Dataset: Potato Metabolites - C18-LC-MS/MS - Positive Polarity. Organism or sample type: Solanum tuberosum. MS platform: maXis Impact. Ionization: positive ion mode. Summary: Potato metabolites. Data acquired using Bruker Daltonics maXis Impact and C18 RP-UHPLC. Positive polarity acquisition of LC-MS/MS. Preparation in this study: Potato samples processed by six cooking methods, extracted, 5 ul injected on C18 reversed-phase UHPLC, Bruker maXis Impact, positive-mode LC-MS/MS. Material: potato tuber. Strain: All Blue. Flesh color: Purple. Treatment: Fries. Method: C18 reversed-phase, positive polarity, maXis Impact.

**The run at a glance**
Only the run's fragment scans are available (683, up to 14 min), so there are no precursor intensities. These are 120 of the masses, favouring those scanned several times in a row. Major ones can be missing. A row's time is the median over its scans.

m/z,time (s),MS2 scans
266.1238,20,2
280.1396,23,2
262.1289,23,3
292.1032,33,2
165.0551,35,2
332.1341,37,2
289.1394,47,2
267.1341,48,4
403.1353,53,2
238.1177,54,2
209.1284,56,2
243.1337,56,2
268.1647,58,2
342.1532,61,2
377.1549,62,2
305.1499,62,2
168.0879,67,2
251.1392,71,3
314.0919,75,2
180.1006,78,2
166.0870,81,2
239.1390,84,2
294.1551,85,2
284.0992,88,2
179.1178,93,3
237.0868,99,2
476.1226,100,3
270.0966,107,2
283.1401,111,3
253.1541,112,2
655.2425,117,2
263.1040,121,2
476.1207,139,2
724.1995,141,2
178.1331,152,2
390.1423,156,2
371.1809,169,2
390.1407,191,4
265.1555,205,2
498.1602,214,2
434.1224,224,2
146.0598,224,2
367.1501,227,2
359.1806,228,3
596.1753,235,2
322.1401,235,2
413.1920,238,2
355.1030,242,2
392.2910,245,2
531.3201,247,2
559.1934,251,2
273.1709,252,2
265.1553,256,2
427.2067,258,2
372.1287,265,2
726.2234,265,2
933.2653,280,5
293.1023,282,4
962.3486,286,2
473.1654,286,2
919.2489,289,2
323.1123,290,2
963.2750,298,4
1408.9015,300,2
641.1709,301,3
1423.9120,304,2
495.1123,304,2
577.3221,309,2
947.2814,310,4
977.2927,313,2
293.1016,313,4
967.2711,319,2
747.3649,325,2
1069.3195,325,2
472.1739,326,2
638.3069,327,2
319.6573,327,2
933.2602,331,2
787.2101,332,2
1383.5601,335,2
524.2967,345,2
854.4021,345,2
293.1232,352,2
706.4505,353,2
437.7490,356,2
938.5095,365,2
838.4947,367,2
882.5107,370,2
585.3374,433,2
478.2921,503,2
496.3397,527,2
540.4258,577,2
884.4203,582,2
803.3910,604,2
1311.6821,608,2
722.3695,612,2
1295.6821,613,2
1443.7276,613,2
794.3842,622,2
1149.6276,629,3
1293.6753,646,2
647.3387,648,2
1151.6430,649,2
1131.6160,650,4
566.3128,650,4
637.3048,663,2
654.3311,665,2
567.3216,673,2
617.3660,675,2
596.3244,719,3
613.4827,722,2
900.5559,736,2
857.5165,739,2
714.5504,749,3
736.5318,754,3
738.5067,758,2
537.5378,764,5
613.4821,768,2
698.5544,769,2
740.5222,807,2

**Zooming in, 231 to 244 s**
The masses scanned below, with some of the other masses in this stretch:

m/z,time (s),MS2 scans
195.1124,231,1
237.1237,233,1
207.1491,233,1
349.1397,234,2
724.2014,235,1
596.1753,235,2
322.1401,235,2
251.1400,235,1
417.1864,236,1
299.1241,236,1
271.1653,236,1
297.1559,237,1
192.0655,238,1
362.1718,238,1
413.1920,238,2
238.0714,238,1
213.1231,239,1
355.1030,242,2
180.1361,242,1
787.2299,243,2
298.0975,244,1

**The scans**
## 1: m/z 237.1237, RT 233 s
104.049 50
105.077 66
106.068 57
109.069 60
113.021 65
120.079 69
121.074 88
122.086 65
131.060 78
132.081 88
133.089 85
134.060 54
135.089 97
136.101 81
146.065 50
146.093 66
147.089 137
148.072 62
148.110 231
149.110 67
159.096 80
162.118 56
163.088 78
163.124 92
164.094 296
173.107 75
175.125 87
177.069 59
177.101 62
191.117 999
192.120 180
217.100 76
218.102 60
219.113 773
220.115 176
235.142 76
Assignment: [M+H]+ of C12H16N2O3; a weak lead is O=C(O)CCCc1nc(=O)[nH]c2c1CCCC2 or something close to it. Confidence 0.51.
Peak formulas, by exact mass:
  219.113 C12H15N2O2+
  191.117 C11H15N2O+
  177.101 C10H13N2O+
  173.107 C11H13N2+
  163.088 C9H11N2O+
  134.060 C8H8NO+
  132.081 C9H10N+
  131.060 C8H7N2+
  104.049 C7H6N+
Chance of each structure for C12H16N2O3 [M+H]+:
  O=C(O)CCCc1nc(=O)[nH]c2c1CCCC2, p=0.42
  CC(Cc1nc(=O)[nH]c2c1CCCC2)C(=O)O, p=0.14
  O=C(O)CCCc1nc2c(c(=O)[nH]1)CCCC2, p=0.08
  something else, p=0.36

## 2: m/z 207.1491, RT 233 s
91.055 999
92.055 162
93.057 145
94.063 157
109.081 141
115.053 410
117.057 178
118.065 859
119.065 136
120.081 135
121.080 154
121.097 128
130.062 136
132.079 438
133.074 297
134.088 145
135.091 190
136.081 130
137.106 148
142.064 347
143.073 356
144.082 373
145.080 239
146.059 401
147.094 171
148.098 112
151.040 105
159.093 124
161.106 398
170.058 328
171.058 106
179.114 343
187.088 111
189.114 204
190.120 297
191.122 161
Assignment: C12H19N2O+; most likely C12H18N2O as [M+H]+. No structure assigned.

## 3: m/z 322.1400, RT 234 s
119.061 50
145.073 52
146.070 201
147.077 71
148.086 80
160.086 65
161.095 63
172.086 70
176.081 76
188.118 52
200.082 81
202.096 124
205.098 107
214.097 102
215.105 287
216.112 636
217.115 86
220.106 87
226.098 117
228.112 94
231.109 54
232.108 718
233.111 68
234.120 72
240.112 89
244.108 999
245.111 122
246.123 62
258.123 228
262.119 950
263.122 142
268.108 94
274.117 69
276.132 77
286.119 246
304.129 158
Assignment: C15H20N3O5+; most likely C15H19N3O5 as [M+H]+. No structure assigned. Confidence 0.98.
Peak formulas, by exact mass:
  304.129 C15H18N3O4+
  286.119 C15H16N3O3+
  276.132 C14H18N3O3+
  274.117 C14H16N3O3+
  268.108 C15H14N3O2+
  262.119 C13H16N3O3+
  258.123 C14H16N3O2+
  246.123 C13H16N3O2+
  244.108 C13H14N3O2+
  240.112 C14H14N3O+
  232.108 C12H14N3O2+
  228.112 C13H14N3O+
  226.098 C13H12N3O+
  216.112 C12H14N3O+
  214.097 C12H12N3O+
  205.098 C11H13N2O2+
  202.096 C11H12N3O+
  200.082 C11H10N3O+
  188.118 C11H14N3+
  176.081 C9H10N3O+
  172.086 C10H10N3+
  161.095 C11H13O+
  160.086 C9H10N3+
  148.086 C8H10N3+
  147.077 C5H11N2O3+
  119.061 C7H7N2+

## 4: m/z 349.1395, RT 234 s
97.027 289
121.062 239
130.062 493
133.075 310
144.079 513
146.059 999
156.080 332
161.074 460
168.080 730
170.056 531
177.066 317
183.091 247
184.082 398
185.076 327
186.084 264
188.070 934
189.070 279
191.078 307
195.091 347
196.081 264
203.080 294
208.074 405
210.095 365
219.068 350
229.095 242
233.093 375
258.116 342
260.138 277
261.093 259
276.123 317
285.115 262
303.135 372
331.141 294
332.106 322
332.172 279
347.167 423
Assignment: Tentative composition C17H21N2O6+. Confidence 0.83.
Peak formulas, by exact mass:
  303.135 C16H19N2O4+
  276.123 C15H18NO4+
  233.093 C12H13N2O3+
  210.095 C7H16NO6+
  208.074 C14H10NO+
  203.080 C11H11N2O2+
  196.081 C6H14NO6+
  195.091 C13H11N2+
  188.070 C11H10NO2+
  185.076 C4H13N2O6+
  184.082 C5H14NO6+
  183.091 C12H11N2+
  177.066 C9H9N2O2+
  168.080 C12H10N+
  156.080 C11H10N+
  146.059 C9H8NO+
  144.079 C10H10N+
  133.075 C8H9N2+
  97.027 C5H5O2+

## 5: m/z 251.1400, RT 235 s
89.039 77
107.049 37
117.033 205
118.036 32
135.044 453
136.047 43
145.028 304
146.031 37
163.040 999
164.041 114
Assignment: Likely Caffeoyl putrescin, NCCCCNC(=O)C=Cc1ccc(O)c(O)c1 (C13H18N2O3, [M+H]+). Confidence 0.88. Likely class: Cinnamic acids and derivatives.
Peak formulas, by exact mass:
  163.040 C9H7O3+ caffeoyl acylium
  135.044 C8H7O2+ from *C=Cc1ccc(O)c(O)c1
  117.033 C8H5O+
  89.039 C7H5+
Chance of each structure for C13H18N2O3 [M+H]+:
  Caffeoyl putrescin, NCCCCNC(=O)C=Cc1ccc(O)c(O)c1, p=0.88
  something else, p=0.12

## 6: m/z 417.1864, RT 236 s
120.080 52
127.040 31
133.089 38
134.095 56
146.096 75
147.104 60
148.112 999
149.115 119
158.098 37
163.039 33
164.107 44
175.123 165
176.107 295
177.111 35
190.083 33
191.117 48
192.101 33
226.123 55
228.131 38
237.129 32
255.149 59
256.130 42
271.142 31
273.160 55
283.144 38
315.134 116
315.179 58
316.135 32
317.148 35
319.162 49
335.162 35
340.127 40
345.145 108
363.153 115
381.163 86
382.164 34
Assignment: Losses from the precursor: 3 H2O to 363.153. Low-mass fragments fit 148.112 C10H14N+. Ranked ion formulas (unconfirmed): C18H29N2O9+ 0.13. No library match.

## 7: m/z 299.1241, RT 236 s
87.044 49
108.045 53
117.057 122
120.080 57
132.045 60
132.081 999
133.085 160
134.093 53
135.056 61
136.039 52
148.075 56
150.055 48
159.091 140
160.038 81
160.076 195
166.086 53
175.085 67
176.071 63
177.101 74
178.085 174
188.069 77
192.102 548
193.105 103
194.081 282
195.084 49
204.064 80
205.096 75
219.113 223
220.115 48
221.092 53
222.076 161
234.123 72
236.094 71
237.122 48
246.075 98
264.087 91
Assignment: Low-mass fragments fit 132.081 C9H10N+, 108.045 C6H6NO+. Ranked ion formulas (unconfirmed): C13H19N2O6+ 0.39. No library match.

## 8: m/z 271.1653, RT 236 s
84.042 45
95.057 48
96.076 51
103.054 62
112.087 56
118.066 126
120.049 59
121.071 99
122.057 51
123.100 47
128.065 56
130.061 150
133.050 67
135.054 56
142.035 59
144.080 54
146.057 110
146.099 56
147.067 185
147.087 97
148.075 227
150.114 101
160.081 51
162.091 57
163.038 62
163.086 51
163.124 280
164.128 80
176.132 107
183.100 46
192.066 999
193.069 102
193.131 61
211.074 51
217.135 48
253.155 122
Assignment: Losses from the precursor: H2O to 253.155. Low-mass fragments fit 103.054 C8H7+. Formula: undetermined. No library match.

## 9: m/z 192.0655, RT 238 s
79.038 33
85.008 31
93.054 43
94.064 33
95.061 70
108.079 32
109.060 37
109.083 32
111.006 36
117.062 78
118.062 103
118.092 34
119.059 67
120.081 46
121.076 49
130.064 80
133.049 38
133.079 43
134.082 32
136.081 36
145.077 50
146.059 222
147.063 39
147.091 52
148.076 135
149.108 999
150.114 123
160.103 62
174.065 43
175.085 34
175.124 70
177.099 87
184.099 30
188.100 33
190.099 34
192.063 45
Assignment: C10H10NO3+; most likely C10H9NO3 as [M+H]+. No structure assigned. Much of the strong signal is not assigned to this ion.

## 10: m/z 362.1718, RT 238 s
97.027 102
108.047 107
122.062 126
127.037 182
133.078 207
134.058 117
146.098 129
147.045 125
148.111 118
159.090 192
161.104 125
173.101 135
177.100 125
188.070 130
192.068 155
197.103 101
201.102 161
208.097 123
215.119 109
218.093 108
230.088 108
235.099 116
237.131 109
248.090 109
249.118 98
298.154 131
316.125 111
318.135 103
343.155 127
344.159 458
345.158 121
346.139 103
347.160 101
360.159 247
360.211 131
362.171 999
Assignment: Losses from the precursor: H2O to 344.159, CH2O2 + H2O to 298.154. Formula: undetermined. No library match.

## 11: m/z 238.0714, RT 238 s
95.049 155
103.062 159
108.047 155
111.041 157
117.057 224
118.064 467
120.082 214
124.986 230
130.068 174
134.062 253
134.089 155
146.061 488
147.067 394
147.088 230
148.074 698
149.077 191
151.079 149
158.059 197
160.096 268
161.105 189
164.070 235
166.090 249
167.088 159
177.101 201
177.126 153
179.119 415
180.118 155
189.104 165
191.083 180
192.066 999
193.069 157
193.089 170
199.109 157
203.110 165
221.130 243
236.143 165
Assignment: C11H12NO5+; most likely C11H11NO5 as [M+H]+. No structure assigned. Much of the strong signal is not assigned to this ion.

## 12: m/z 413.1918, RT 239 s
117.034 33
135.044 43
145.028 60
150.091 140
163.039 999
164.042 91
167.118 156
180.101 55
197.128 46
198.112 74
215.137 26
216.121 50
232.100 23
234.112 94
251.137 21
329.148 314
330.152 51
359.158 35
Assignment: C19H29N2O8+; most likely C19H28N2O8 as [M+H]+. No structure assigned. Confidence 0.94.
Peak formulas, by exact mass:
  329.148 C18H21N2O4+
  234.112 C13H16NO3+
  216.121 C10H18NO4+
  198.112 C10H16NO3+
  197.128 C10H17N2O2+
  180.101 C10H14NO2+
  167.118 C9H15N2O+
  163.039 C9H7O3+
  150.091 C9H12NO+
  145.028 C9H5O2+
  135.044 C8H7O2+
Chance of each structure for C19H28N2O8 [M+H]+:
  O=C(C=Cc1ccc(O)c(O)c1)NCCCCNCC(=O)C(O)C(O)C(O)CO (in silico), p=0.17
  something else, p=0.83

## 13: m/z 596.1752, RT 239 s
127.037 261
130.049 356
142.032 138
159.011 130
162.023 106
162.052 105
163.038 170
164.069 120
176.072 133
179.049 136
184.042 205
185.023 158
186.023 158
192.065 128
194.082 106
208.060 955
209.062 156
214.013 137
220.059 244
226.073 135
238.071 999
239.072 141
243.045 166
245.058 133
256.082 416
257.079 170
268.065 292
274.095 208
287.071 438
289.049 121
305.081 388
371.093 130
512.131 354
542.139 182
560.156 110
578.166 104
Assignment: Losses from the precursor: H2O to 578.166, 2 H2O to 560.156, 3 H2O to 542.139. Formula: undetermined. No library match.

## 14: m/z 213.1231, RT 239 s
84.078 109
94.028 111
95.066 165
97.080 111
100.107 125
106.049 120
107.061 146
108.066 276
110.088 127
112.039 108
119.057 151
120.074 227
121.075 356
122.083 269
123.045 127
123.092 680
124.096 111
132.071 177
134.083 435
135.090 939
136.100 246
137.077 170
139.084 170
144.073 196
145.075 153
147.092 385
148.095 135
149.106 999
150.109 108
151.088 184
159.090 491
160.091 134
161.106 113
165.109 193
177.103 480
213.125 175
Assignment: C10H17N2O3+; most likely C10H16N2O3 as [M+H]+. No structure assigned. Confidence 0.93. Likely class: Diazines.
Peak formulas, by exact mass:
  213.125 precursor
  177.103 C10H13N2O+
  151.088 C8H11N2O+
  149.106 C9H13N2+
  147.092 C9H11N2+
  145.075 C9H9N2+
  135.090 C8H11N2+
  123.092 C7H11N2+
  121.075 C7H9N2+
  112.039 C5H6NO2+
  108.066 C3H10NO3+
  107.061 C6H7N2+
  106.049 C3H8NO3+
  94.028 C5H4NO+
Chance of each structure for C10H16N2O3 [M+H]+:
  4-(5,6-dimethylpyrazin-2-yl)butane-1,2,3-triol, Cc1ncc(CC(O)C(O)CO)nc1C, p=0.13
  Cc1cnc(C)c(CC(O)C(O)CO)n1 (in silico), p=0.06
  Cc1cnc(CC(O)C(O)CO)c(C)n1 (in silico), p=0.03
  something else, p=0.78

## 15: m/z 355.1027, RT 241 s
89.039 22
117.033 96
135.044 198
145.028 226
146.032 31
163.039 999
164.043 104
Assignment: Chlorogenic Acid, C16H18O9, [M+H]+, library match (level 2). SMILES O=C(C=Cc1ccc(O)c(O)c1)OC1CC(O)(C(=O)O)CC(O)C1O The spectrum does not separate it from Cryptochlorogenic acid (O=C(C=Cc1ccc(O)c(O)c1)OC1C(O)CC(O)(C(=O)O)CC1O). Belongs to Organic oxygen compounds > Organooxygen compounds.
Peak formulas, by exact mass:
  163.039 C9H7O3+
  145.028 C9H5O2+
  135.044 C8H7O2+
  117.033 C8H5O+
  89.039 C7H5+

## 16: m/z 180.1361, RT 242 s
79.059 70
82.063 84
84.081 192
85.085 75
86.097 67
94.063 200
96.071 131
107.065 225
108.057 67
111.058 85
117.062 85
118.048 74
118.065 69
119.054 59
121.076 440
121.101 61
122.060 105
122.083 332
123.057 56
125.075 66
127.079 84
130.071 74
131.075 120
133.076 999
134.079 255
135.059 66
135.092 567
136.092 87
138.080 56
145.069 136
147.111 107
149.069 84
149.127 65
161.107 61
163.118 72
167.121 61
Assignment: Low-mass fragments fit 86.097 C5H12N+, 84.081 C5H10N+. Possible markers: 84.081 (lysine or pipecolate immonium). Formula: undetermined. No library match.

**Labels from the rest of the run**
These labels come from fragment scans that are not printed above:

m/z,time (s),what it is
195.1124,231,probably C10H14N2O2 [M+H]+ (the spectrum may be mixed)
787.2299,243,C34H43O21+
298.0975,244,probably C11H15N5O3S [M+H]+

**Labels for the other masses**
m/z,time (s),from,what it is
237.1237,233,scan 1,"tentatively O=C(O)CCCc1nc(=O)[nH]c2c1CCCC2 or an isomer, C12H16N2O3 [M+H]+"
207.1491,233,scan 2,probably C12H18N2O [M+H]+
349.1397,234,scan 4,tentatively C17H21N2O6+
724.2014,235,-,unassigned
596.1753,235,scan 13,unassigned
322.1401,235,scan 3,probably C15H19N3O5 [M+H]+
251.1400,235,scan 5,"likely Caffeoyl putrescin, C13H18N2O3 [M+H]+"
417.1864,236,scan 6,unassigned
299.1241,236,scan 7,unassigned
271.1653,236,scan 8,unassigned
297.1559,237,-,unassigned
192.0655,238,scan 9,probably C10H9NO3 [M+H]+ (the spectrum may be mixed)
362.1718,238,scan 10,unassigned
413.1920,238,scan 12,probably C19H28N2O8 [M+H]+
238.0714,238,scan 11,probably C11H11NO5 [M+H]+ (the spectrum may be mixed)
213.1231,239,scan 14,probably C10H16N2O3 [M+H]+
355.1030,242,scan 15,"putatively Chlorogenic Acid or an isomer, C16H18O9 [M+H]+"
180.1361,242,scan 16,unassigned